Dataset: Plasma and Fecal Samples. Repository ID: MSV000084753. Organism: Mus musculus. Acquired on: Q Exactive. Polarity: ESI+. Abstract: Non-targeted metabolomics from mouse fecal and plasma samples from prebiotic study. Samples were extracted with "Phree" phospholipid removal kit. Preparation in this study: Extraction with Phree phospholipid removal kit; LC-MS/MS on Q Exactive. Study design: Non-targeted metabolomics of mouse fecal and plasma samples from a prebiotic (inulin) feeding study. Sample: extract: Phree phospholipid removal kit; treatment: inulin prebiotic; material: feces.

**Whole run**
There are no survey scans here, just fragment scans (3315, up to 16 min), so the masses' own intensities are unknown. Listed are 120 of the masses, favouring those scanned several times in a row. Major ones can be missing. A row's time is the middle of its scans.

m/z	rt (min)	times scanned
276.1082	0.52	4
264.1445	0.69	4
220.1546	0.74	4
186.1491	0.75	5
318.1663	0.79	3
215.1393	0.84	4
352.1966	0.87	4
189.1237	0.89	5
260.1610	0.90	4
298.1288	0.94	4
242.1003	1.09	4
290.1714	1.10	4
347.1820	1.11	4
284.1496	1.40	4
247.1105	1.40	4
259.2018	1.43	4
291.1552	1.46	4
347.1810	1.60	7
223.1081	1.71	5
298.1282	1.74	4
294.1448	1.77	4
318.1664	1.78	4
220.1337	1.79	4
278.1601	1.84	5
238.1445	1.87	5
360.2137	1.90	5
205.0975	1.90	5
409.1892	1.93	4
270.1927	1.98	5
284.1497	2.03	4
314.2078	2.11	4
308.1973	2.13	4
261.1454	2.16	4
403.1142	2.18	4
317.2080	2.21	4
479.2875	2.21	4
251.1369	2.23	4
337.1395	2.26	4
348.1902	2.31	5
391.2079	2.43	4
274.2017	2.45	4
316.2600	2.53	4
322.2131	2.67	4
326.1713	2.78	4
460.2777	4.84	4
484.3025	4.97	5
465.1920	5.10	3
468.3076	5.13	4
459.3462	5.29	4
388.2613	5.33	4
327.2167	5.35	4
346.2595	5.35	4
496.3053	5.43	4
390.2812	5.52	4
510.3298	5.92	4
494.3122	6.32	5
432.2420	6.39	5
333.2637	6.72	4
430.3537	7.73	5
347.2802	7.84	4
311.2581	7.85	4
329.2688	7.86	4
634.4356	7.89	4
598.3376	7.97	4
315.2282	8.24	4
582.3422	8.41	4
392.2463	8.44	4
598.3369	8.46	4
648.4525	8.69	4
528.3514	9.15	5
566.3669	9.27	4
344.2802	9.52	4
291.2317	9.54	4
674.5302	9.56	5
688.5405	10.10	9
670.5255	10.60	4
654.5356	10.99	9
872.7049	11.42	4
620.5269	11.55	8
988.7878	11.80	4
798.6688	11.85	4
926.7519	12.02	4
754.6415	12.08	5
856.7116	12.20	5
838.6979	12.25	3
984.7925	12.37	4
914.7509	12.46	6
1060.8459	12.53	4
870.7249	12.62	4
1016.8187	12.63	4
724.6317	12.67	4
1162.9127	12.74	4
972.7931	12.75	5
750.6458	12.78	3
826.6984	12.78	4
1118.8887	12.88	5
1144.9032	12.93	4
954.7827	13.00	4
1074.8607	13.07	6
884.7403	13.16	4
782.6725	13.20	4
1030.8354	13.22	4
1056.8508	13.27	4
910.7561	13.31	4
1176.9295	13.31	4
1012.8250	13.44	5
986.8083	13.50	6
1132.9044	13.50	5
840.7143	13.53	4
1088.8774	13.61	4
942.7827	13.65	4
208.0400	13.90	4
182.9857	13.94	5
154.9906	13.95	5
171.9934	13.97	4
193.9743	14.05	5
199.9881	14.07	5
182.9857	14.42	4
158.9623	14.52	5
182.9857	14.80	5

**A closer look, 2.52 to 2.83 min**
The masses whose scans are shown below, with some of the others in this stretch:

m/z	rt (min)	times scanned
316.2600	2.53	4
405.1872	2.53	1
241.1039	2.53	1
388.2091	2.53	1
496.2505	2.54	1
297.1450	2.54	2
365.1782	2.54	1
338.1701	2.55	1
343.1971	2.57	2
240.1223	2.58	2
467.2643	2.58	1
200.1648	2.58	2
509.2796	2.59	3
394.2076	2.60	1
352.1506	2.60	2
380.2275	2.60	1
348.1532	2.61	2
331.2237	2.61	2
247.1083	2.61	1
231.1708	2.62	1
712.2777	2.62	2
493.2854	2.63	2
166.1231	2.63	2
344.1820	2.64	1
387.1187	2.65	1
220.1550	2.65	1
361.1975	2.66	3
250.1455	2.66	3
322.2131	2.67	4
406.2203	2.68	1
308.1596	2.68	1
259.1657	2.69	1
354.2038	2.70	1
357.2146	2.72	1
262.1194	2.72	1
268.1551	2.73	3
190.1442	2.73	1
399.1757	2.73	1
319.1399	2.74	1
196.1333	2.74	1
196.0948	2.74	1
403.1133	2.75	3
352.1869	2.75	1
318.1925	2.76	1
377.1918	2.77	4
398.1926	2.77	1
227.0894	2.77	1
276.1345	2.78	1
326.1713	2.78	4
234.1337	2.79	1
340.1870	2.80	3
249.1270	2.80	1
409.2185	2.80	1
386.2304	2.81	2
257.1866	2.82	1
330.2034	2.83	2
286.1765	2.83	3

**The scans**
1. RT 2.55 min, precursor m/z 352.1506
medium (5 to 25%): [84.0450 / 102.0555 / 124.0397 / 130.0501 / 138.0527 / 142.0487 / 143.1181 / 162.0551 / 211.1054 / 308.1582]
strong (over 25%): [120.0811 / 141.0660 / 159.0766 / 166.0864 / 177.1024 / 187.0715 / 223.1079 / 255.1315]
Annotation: C16H22N3O6+; most likely C16H21N3O6 as [M+H]+. No structure assigned.
Ranked candidates for C16H21N3O6 [M+H]+: Gly-Glu-Phe, NCC(=O)NC(CCC(=O)O)C(=O)NC(Cc1ccccc1)C(=O)O, p=10% | Glu-Gly-Phe, NC(CCC(=O)O)C(=O)NCC(=O)NC(Cc1ccccc1)C(=O)O, p=7% | none of these, p=83%
Peaks: m/z 84.0450 C4H6NO+ | m/z 102.0555 C4H8NO2+ | m/z 120.0811 C8H10N+ | m/z 124.0397 C6H6NO2+ | m/z 130.0501 C5H8NO3+ | m/z 141.0660 C6H9N2O2+ | m/z 143.1181 C7H15N2O+ | m/z 159.0766 C6H11N2O3+ | m/z 162.0551 C9H8NO2+ | m/z 166.0864 C9H12NO2+ | m/z 177.1024 C10H13N2O+ | m/z 187.0715 C7H11N2O4+ | m/z 223.1079 C11H15N2O3+

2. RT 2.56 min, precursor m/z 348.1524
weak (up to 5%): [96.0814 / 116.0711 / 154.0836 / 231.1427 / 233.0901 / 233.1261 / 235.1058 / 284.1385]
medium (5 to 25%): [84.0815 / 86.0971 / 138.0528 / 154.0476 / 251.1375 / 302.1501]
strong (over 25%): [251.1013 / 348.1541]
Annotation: C15H23N3NaO5+; most likely C15H23N3O5 as [M+Na]+. No structure assigned.
Ranked candidates for C15H23N3O5 [M+Na]+: O=C(O)C1CCCN1C(=O)C1CCCN1C(=O)C1CC(O)CN1, p=20% | CC(=O)NC(C)C(=O)N1CCCC1C(=O)N1CCCC1C(=O)O (in silico), p=9% | none of these, p=71%
Peaks: m/z 84.0815 C5H10N+ | m/z 86.0971 C5H12N+ | m/z 116.0711 C5H10NO2+ | m/z 138.0528 C5H9NNaO2+ | m/z 154.0476 C5H9NNaO3+ | m/z 235.1058 C10H16N2NaO3+ | m/z 251.1013 C10H16N2NaO4+ | m/z 251.1375 C11H20N2NaO3+ | m/z 284.1385 C14H19N3NaO2+ | m/z 348.1541 C15H23N3NaO5+ (precursor)

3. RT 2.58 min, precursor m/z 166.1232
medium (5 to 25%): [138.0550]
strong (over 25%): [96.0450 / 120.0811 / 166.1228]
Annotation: Composition C10H16NO+; not identified further.
Peaks: m/z 96.0450 C5H6NO+ | m/z 120.0811 C8H10N+ | m/z 166.1228 C10H16NO+ (precursor)

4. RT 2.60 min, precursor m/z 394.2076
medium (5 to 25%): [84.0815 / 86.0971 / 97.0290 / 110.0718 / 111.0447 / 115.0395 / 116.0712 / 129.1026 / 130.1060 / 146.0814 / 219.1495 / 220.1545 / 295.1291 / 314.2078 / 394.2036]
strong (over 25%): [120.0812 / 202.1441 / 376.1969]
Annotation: Precursor loses H2O to 376.1969. Small ions: 146.0814 C6H12NO3+, 129.1026 C6H13N2O+, 120.0812 C8H10N+, 116.0712 C5H10NO2+, 115.0395 C5H7O3+, 111.0447 C6H7O2+, 110.0718 C5H8N3+, 97.0290 C5H5O2+, 86.0971 C5H12N+, 84.0815 C5H10N+. Possible markers: 120.0812 (phenylalanine immonium), 84.0815 (lysine or pipecolate immonium). No confident formula. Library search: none.

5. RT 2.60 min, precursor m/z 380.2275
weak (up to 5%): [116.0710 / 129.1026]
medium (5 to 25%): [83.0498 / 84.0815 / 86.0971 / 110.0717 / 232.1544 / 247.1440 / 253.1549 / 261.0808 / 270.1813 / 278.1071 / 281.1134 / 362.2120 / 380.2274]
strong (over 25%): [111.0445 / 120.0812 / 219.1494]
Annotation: Small ions: 120.0812 C8H10N+, 111.0445 C6H7O2+, 110.0717 C5H8N3+, 86.0971 C5H12N+, 84.0815 C5H10N+, 83.0498 C5H7O+. Possible markers: 120.0812 (phenylalanine immonium). No confident formula. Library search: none.

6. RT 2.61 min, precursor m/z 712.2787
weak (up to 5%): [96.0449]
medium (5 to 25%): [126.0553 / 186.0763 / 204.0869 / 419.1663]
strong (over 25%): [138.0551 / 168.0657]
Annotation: C28H46N3O18+; most likely C28H45N3O18 as [M+H]+. No structure assigned.
Peaks: m/z 96.0449 C5H6NO+ | m/z 126.0553 C6H8NO2+ | m/z 138.0551 C7H8NO2+ | m/z 168.0657 C8H10NO3+ | m/z 186.0763 C8H12NO4+ | m/z 204.0869 C8H14NO5+ | m/z 419.1663 C17H27N2O10+

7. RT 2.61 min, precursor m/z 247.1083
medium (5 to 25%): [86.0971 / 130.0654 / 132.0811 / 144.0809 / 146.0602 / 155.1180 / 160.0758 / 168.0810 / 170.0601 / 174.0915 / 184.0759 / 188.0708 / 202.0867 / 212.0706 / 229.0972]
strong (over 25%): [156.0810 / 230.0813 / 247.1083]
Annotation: C13H15N2O3+; most likely C13H14N2O3 as [M+H]+. No structure assigned.
Ranked candidates for C13H14N2O3 [M+H]+: O=C(O)C1Cc2c([nH]c3ccccc23)C(CO)N1, p=43% | 2-amino-5-(1H-indol-3-yl)-4-oxopentanoic acid, NC(CC(=O)Cc1c[nH]c2ccccc12)C(=O)O, p=4% | none of these, p=53%
Peaks: m/z 130.0654 C9H8N+ | m/z 132.0811 C9H10N+ | m/z 144.0809 C10H10N+ | m/z 146.0602 C9H8NO+ | m/z 156.0810 C11H10N+ | m/z 160.0758 C10H10NO+ | m/z 168.0810 C12H10N+ | m/z 170.0601 C11H8NO+ | m/z 174.0915 C11H12NO+ | m/z 184.0759 C12H10NO+ | m/z 188.0708 C11H10NO2+ | m/z 202.0867 C12H12NO2+ | m/z 212.0706 C13H10NO2+ | m/z 229.0972 C13H13N2O2+ | m/z 230.0813 C13H12NO3+ | m/z 247.1083 C13H15N2O3+ (precursor)

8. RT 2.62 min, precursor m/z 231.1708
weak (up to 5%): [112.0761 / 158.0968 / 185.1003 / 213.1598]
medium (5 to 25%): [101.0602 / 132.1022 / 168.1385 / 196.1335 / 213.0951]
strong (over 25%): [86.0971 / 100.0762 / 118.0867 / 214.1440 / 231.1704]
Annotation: [M+H]+ of C11H22N2O3; a weak lead is 2-(5-aminopentanoylamino)-4-methylpentanoic acid, CC(C)CC(NC(=O)CCCCN)C(=O)O or something close to it. Likely class: Carboxylic acids and derivatives.
Peaks: m/z 86.0971 C5H12N+ | m/z 100.0762 C5H10NO+ | m/z 101.0602 C5H9O2+ | m/z 118.0867 C5H12NO2+ | m/z 132.1022 C6H14NO2+ | m/z 168.1385 C10H18NO+ | m/z 196.1335 C11H18NO2+ | m/z 213.1598 C11H21N2O2+ | m/z 214.1440 C11H20NO3+ | m/z 231.1704 C11H23N2O3+ (precursor)

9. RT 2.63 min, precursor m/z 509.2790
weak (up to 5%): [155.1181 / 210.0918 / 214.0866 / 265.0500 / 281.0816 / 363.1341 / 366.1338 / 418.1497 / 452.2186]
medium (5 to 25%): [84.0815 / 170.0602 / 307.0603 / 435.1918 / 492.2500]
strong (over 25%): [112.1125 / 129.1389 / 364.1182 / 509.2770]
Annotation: C28H37N4O5+; most likely C28H36N4O5 as [M+H]+. No structure assigned. This scan alone may not settle the call.
Peaks: m/z 84.0815 C5H10N+ | m/z 112.1125 C7H14N+ | m/z 129.1389 C7H17N2+ | m/z 155.1181 C8H15N2O+ | m/z 170.0602 C11H8NO+ | m/z 210.0918 C14H12NO+ | m/z 214.0866 C13H12NO2+ | m/z 265.0500 C16H9O4+ | m/z 281.0816 C17H13O4+ | m/z 307.0603 C18H11O5+ | m/z 363.1341 C21H19N2O4+ | m/z 364.1182 C21H18NO5+ | m/z 366.1338 C21H20NO5+ | m/z 435.1918 C25H27N2O5+ | m/z 452.2186 C25H30N3O5+ | m/z 492.2500 C28H34N3O5+ | m/z 509.2770 C28H37N4O5+ (precursor)

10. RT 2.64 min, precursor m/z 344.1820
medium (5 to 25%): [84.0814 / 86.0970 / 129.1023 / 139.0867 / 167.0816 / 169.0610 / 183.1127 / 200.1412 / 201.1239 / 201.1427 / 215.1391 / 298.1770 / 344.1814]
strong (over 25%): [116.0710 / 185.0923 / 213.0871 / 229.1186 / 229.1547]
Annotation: C15H26N3O6+; most likely C15H25N3O6 as [M+H]+. No structure assigned.
Peaks: m/z 84.0814 C5H10N+ | m/z 86.0970 C5H12N+ | m/z 116.0710 C5H10NO2+ | m/z 129.1023 C6H13N2O+ | m/z 139.0867 C7H11N2O+ | m/z 167.0816 C8H11N2O2+ | m/z 169.0610 C7H9N2O3+ | m/z 183.1127 C9H15N2O2+ | m/z 185.0923 C8H13N2O3+ | m/z 201.1239 C9H17N2O3+ | m/z 213.0871 C9H13N2O4+ | m/z 215.1391 C10H19N2O3+ | m/z 229.1186 C10H17N2O4+ | m/z 229.1547 C11H21N2O3+ | m/z 298.1770 C14H24N3O4+ | m/z 344.1814 C15H26N3O6+ (precursor)

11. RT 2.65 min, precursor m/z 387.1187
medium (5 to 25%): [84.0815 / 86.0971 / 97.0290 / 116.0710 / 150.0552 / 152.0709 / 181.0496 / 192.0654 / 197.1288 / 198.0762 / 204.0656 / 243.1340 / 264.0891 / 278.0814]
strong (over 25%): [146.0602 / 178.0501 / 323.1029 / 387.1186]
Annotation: Best ion formula, uncertain: C19H19N2O7+.
Peaks: m/z 84.0815 C5H10N+ | m/z 86.0971 C5H12N+ | m/z 97.0290 C5H5O2+ | m/z 116.0710 C5H10NO2+ | m/z 146.0602 C9H8NO+ | m/z 150.0552 C8H8NO2+ | m/z 152.0709 C8H10NO2+ | m/z 178.0501 C9H8NO3+ | m/z 181.0496 C9H9O4+ | m/z 192.0654 C10H10NO3+ | m/z 198.0762 C9H12NO4+ | m/z 204.0656 C11H10NO3+ | m/z 264.0891 C16H12N2O2+• | m/z 278.0814 C17H12NO3+ | m/z 323.1029 C18H15N2O4+ | m/z 387.1186 C19H19N2O7+ (precursor)

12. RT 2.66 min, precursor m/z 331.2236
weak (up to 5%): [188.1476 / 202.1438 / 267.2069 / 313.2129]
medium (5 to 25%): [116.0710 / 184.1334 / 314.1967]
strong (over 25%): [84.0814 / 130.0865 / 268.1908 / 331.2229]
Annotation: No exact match. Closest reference: Lys-C8:0, CCCCCCCC(=O)NC(CCCCN)C(=O)O ([M+H]+ 273.2173), shifted by +58.0055 (+C2H2O2). Ion C16H31N2O5+, neutral C16H30N2O5. The formula is firmer than the structure.
Peaks: m/z 84.0814 C5H10N+ | m/z 116.0710 C5H10NO2+ | m/z 130.0865 C6H12NO2+ | m/z 184.1334 C10H18NO2+ | m/z 202.1438 C10H20NO3+ | m/z 268.1908 C15H26NO3+ | m/z 313.2129 C16H29N2O4+ | m/z 314.1967 C16H28NO5+ | m/z 331.2229 C16H31N2O5+ (precursor)

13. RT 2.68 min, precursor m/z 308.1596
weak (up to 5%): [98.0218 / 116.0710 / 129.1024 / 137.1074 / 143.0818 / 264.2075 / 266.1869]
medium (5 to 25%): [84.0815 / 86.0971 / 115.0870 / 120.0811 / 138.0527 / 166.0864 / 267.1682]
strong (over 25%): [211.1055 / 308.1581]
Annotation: Small ions: 143.0818 C6H11N2O2+, 137.1074 C8H13N2+, 120.0811 C8H10N+, 116.0710 C5H10NO2+, 115.0870 C5H11N2O+, 86.0971 C5H12N+, 84.0815 C5H10N+. Possible markers: 86.0971 (leucine or isoleucine immonium). No confident formula. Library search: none.

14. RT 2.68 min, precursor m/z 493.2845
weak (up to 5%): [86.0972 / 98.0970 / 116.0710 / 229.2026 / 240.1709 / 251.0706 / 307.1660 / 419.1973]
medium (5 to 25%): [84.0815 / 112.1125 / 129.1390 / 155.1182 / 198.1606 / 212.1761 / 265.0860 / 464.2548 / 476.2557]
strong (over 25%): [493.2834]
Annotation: Small ions: 155.1182 C8H15N2O+, 129.1390 C7H17N2+, 116.0710 C5H10NO2+, 112.1125 C7H14N+, 98.0970 C6H12N+, 86.0972 C5H12N+, 84.0815 C5H10N+. Possible markers: 86.0972 (leucine or isoleucine immonium), 84.0815 (lysine or pipecolate immonium). No confident formula. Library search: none.

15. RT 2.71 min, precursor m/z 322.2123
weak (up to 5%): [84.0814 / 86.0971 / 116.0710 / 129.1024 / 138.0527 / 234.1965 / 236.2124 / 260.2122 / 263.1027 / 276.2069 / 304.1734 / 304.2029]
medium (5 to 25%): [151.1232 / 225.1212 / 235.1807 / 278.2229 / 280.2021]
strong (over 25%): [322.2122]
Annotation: Best ion formula, uncertain: C17H28N3O3+. This scan alone may not settle the call.
Ranked candidates for C17H27N3O3 [M+H]+: CC(=O)NC(CCCCNCCCCc1cccnc1)C(=O)O (in silico), p=12% | none of these, p=88%
Peaks: m/z 84.0814 C5H10N+ | m/z 86.0971 C5H12N+ | m/z 116.0710 C5H10NO2+ | m/z 129.1024 C6H13N2O+ | m/z 151.1232 C9H15N2+ | m/z 234.1965 C14H24N3+ | m/z 235.1807 C14H23N2O+ | m/z 236.2124 C14H26N3+ | m/z 260.2122 C16H26N3+ | m/z 276.2069 C16H26N3O+ | m/z 278.2229 C16H28N3O+ | m/z 280.2021 C15H26N3O2+ | m/z 304.2029 C17H26N3O2+ | m/z 322.2122 C17H28N3O3+ (precursor)

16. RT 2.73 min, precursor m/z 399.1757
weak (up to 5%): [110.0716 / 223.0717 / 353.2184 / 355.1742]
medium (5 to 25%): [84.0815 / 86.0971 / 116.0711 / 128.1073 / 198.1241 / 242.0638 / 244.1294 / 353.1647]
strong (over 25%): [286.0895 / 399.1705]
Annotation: Small ions: 128.1073 C7H14NO+, 116.0711 C5H10NO2+, 86.0971 C5H12N+, 84.0815 C5H10N+. No confident formula. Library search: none.

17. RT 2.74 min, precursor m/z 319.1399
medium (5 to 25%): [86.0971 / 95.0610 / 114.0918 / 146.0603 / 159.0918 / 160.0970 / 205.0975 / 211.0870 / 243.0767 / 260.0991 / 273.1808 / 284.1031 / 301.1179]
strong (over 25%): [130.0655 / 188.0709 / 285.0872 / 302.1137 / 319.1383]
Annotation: Precursor loses NH3 to 302.1137, H2O + NH3 to 284.1031. Tentative formulas, best first: C15H19N4O4+ 0.88. The first would be C15H18N4O4 as [M+H]+. If C15H19N4O4+: assigned ions: 302.1137 C15H16N3O4+, 284.1031 C15H14N3O3+, 243.0767 C13H11N2O3+, 211.0870 C13H11N2O+, 205.0975 C11H13N2O2+, 188.0709 C11H10NO2+, 160.0970 C7H14NO3+, 159.0918 C10H11N2+, 146.0603 C9H8NO+, 130.0655 C9H8N+, 114.0918 C6H12NO+, 95.0610 C5H7N2+, 86.0971 C5H12N+. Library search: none.

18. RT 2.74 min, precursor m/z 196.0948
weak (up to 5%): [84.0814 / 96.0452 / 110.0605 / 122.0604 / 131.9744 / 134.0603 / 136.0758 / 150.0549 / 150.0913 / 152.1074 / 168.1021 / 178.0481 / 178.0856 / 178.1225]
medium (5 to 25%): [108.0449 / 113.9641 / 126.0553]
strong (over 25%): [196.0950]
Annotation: Precursor loses H2O to 178.0856. Small ions: 126.0553 C6H8NO2+, 122.0604 C7H8NO+, 84.0814 C5H10N+. No confident formula. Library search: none.

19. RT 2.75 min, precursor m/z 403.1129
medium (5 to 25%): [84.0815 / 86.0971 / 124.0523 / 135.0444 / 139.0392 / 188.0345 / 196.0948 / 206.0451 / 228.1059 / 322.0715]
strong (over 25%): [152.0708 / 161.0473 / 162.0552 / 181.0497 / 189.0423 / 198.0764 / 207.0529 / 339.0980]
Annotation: Precursor loses CH2O2 + H2O to 339.0980. Tentative formulas, best first: C19H19N2O8+ 0.79. The first would be C19H18N2O8 as [M+H]+. If C19H19N2O8+: fragments: 339.0980 C18H15N2O5+, 322.0715 C18H12NO5+, 206.0451 C10H8NO4+, 198.0764 C9H12NO4+, 188.0345 C10H6NO3+, 181.0497 C9H9O4+, 162.0552 C9H8NO2+, 152.0708 C8H10NO2+, 139.0392 C7H7O3+, 135.0444 C8H7O2+, 86.0971 C5H12N+, 84.0815 C5H10N+. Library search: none.

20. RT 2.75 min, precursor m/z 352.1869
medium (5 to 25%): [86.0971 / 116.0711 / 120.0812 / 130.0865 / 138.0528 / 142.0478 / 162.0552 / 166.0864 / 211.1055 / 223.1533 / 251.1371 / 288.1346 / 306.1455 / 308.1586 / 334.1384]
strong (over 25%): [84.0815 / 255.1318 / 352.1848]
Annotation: Precursor loses C2H6O to 306.1455. Small ions: 130.0865 C6H12NO2+, 120.0812 C8H10N+, 116.0711 C5H10NO2+, 86.0971 C5H12N+, 84.0815 C5H10N+. Possible markers: 120.0812 (phenylalanine immonium), 86.0971 (leucine or isoleucine immonium), 84.0815 (lysine or pipecolate immonium). No confident formula. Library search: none.

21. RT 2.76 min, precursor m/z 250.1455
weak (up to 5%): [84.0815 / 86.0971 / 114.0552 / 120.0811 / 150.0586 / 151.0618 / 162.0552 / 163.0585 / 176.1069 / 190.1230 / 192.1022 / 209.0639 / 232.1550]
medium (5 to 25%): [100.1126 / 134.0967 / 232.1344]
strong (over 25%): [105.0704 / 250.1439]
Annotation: Best ion formula, uncertain: C14H20NO3+.
Peaks: m/z 84.0815 C5H10N+ | m/z 86.0971 C5H12N+ | m/z 100.1126 C6H14N+ | m/z 105.0704 C8H9+ | m/z 114.0552 C5H8NO2+ | m/z 120.0811 C8H10N+ | m/z 134.0967 C9H12N+ | m/z 176.1069 C11H14NO+ | m/z 192.1022 C11H14NO2+ | m/z 232.1344 C14H18NO2+ | m/z 250.1439 C14H20NO3+ (precursor)

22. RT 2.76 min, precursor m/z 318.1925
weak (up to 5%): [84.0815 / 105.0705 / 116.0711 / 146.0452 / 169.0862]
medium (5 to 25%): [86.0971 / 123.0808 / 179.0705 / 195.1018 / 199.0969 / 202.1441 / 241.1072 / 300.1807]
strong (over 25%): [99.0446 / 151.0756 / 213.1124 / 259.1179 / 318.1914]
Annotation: Best ion formula, uncertain: C15H28NO6+.
Peaks: m/z 84.0815 C5H10N+ | m/z 86.0971 C5H12N+ | m/z 99.0446 C5H7O2+ | m/z 105.0705 C8H9+ | m/z 116.0711 C5H10NO2+ | m/z 123.0808 C8H11O+ | m/z 146.0452 C5H8NO4+ | m/z 151.0756 C9H11O2+ | m/z 169.0862 C9H13O3+ | m/z 199.0969 C10H15O4+ | m/z 202.1441 C10H20NO3+ | m/z 213.1124 C11H17O4+ | m/z 241.1072 C12H17O5+ | m/z 259.1179 C12H19O6+ | m/z 300.1807 C15H26NO5+ | m/z 318.1914 C15H28NO6+ (precursor)

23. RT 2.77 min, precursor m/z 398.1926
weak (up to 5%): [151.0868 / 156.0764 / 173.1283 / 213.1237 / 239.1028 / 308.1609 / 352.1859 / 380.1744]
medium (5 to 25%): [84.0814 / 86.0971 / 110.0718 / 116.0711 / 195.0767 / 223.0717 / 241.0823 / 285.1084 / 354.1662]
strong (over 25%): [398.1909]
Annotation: Tentative formulas, best first: C18H28N3O7+ 0.85. The first would be C18H27N3O7 as [M+H]+. If C18H28N3O7+: fragments: 354.1662 C16H24N3O6+, 308.1609 C15H22N3O4+, 285.1084 C12H17N2O6+, 241.0823 C10H13N2O5+, 239.1028 C11H15N2O4+, 223.0717 C10H11N2O4+, 213.1237 C10H17N2O3+, 195.0767 C9H11N2O3+, 173.1283 C8H17N2O2+, 156.0764 C6H10N3O2+, 151.0868 C8H11N2O+, 116.0711 C5H10NO2+, 110.0718 C5H8N3+, 86.0971 C5H12N+, 84.0814 C5H10N+. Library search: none.

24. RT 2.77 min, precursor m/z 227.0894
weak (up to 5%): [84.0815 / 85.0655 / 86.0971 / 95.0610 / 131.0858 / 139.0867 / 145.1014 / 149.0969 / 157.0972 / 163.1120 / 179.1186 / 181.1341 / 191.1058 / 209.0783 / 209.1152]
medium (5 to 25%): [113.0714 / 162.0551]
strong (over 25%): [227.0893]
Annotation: Precursor loses H2O to 209.0783. Small ions: 95.0610 C5H7N2+, 85.0655 C5H9O+, 84.0815 C5H10N+. Possible markers: 84.0815 (lysine or pipecolate immonium). No confident formula. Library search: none.

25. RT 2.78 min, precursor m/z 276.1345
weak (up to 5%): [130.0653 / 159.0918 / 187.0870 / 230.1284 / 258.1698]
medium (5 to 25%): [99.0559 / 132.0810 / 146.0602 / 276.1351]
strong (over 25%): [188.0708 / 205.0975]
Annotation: [M+H]+ of C14H17N3O3; probably Alanyl-tryptophan, CC(N)C(=O)NC(Cc1c[nH]c2ccccc12)C(=O)O or a near isomer. Likely class: Carboxylic acids and derivatives.
Peaks: m/z 99.0559 C4H7N2O+ | m/z 130.0653 C9H8N+ | m/z 132.0810 C9H10N+ | m/z 146.0602 C9H8NO+ | m/z 159.0918 C10H11N2+ | m/z 188.0708 C11H10NO2+ | m/z 205.0975 C11H13N2O2+ | m/z 230.1284 C13H16N3O+ | m/z 276.1351 C14H18N3O3+ (precursor)

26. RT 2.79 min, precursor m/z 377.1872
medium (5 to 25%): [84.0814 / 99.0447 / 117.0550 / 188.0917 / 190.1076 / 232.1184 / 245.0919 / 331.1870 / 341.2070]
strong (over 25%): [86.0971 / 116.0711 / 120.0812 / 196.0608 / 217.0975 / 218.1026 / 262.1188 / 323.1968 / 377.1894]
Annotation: Small ions: 120.0812 C8H10N+, 117.0550 C5H9O3+, 116.0711 C5H10NO2+, 99.0447 C5H7O2+, 86.0971 C5H12N+, 84.0814 C5H10N+. Possible markers: 120.0812 (phenylalanine immonium), 86.0971 (leucine or isoleucine immonium), 84.0814 (lysine or pipecolate immonium). No confident formula. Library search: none.

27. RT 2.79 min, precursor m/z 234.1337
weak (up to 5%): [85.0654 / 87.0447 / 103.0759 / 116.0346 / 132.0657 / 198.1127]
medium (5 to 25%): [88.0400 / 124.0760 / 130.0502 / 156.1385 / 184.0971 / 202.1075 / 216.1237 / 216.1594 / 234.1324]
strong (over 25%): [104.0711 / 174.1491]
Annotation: [M+H]+ of C10H19NO5; best candidate, uncertain: Methyl pantothenate, COC(=O)CCNC(=O)C(O)C(C)(C)CO. Likely class: Carboxylic acids and derivatives.
Ranked candidates for C10H19NO5 [M+H]+: Methyl pantothenate, COC(=O)CCNC(=O)C(O)C(C)(C)CO, p=59% | none of these, p=41%
Peaks: m/z 88.0400 C3H6NO2+ | m/z 104.0711 C4H10NO2+ | m/z 124.0760 C7H10NO+ | m/z 130.0502 C5H8NO3+ | m/z 132.0657 C5H10NO3+ | m/z 156.1385 C9H18NO+ | m/z 184.0971 C9H14NO3+ | m/z 198.1127 C10H16NO3+ | m/z 202.1075 C9H16NO4+ | m/z 216.1237 C10H18NO4+ | m/z 234.1324 C10H20NO5+ (precursor)

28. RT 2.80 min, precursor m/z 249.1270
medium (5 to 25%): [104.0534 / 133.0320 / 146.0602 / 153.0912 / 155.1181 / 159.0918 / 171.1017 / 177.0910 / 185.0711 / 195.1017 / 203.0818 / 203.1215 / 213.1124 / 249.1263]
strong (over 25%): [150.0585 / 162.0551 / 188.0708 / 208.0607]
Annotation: C10H21N2O3S+; most likely C10H20N2O3S as [M+H]+. No structure assigned.

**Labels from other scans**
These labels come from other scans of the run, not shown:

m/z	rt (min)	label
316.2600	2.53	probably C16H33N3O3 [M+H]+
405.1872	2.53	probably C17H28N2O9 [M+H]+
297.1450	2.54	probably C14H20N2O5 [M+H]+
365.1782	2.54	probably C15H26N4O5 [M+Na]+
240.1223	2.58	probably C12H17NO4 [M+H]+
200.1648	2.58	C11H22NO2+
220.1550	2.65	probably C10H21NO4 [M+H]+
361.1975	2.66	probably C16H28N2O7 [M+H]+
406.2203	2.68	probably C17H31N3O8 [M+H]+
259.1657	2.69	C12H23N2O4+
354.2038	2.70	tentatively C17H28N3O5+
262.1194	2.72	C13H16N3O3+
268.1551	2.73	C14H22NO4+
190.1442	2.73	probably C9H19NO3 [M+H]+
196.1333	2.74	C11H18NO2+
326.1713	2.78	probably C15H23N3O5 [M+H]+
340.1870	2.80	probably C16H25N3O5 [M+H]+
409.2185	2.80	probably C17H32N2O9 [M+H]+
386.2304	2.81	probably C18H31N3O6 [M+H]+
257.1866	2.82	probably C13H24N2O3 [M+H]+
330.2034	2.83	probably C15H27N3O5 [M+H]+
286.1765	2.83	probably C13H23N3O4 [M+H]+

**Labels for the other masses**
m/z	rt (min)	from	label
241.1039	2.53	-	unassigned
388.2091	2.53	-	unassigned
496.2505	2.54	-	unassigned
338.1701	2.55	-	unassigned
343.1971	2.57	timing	probably [M+NH4]+ of the molecule that gives 348.1532 (C15H23N3O5)
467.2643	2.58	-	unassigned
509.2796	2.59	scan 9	probably C28H36N4O5 [M+H]+
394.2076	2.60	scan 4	unassigned
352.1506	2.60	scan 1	probably C16H21N3O6 [M+H]+
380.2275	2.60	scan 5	unassigned
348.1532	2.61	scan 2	probably C15H23N3O5 [M+Na]+
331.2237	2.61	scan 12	probably C16H30N2O5 [M+H]+
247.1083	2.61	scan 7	probably C13H14N2O3 [M+H]+
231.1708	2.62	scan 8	tentatively 2-(5-aminopentanoylamino)-4-methylpentanoic acid or an isomer, C11H22N2O3 [M+H]+
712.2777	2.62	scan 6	probably C28H45N3O18 [M+H]+
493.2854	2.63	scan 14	unassigned
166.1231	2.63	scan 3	C10H16NO+
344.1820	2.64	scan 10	probably C15H25N3O6 [M+H]+
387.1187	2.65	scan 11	tentatively C19H19N2O7+
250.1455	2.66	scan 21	tentatively C14H20NO3+
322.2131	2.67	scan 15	tentatively C17H28N3O3+
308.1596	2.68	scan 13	unassigned
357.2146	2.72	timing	probably [M+NH4]+ of the molecule that gives 340.1870 (C16H25N3O5)
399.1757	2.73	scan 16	unassigned
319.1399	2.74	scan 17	unassigned
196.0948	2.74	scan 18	unassigned
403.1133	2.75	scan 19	unassigned
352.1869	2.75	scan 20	unassigned
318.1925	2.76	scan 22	tentatively C15H28NO6+
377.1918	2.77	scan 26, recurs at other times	unassigned (perhaps background, or a peak's tail)
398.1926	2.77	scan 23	unassigned
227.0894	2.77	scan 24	unassigned
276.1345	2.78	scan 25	likely Alanyl-tryptophan or an isomer, C14H17N3O3 [M+H]+
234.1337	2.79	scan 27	tentatively Methyl pantothenate, C10H19NO5 [M+H]+
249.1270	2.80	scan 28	probably C10H20N2O3S [M+H]+

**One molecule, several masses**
- At 2.61 min, 2 masses probably come from one molecule, C15H23N3O5: 348.1532 [M+Na]+ and 343.1971 [M+NH4]+.
- At 2.80 min, 2 masses probably come from one molecule, C16H25N3O5: 340.1870 [M+H]+ and 357.2146 [M+NH4]+.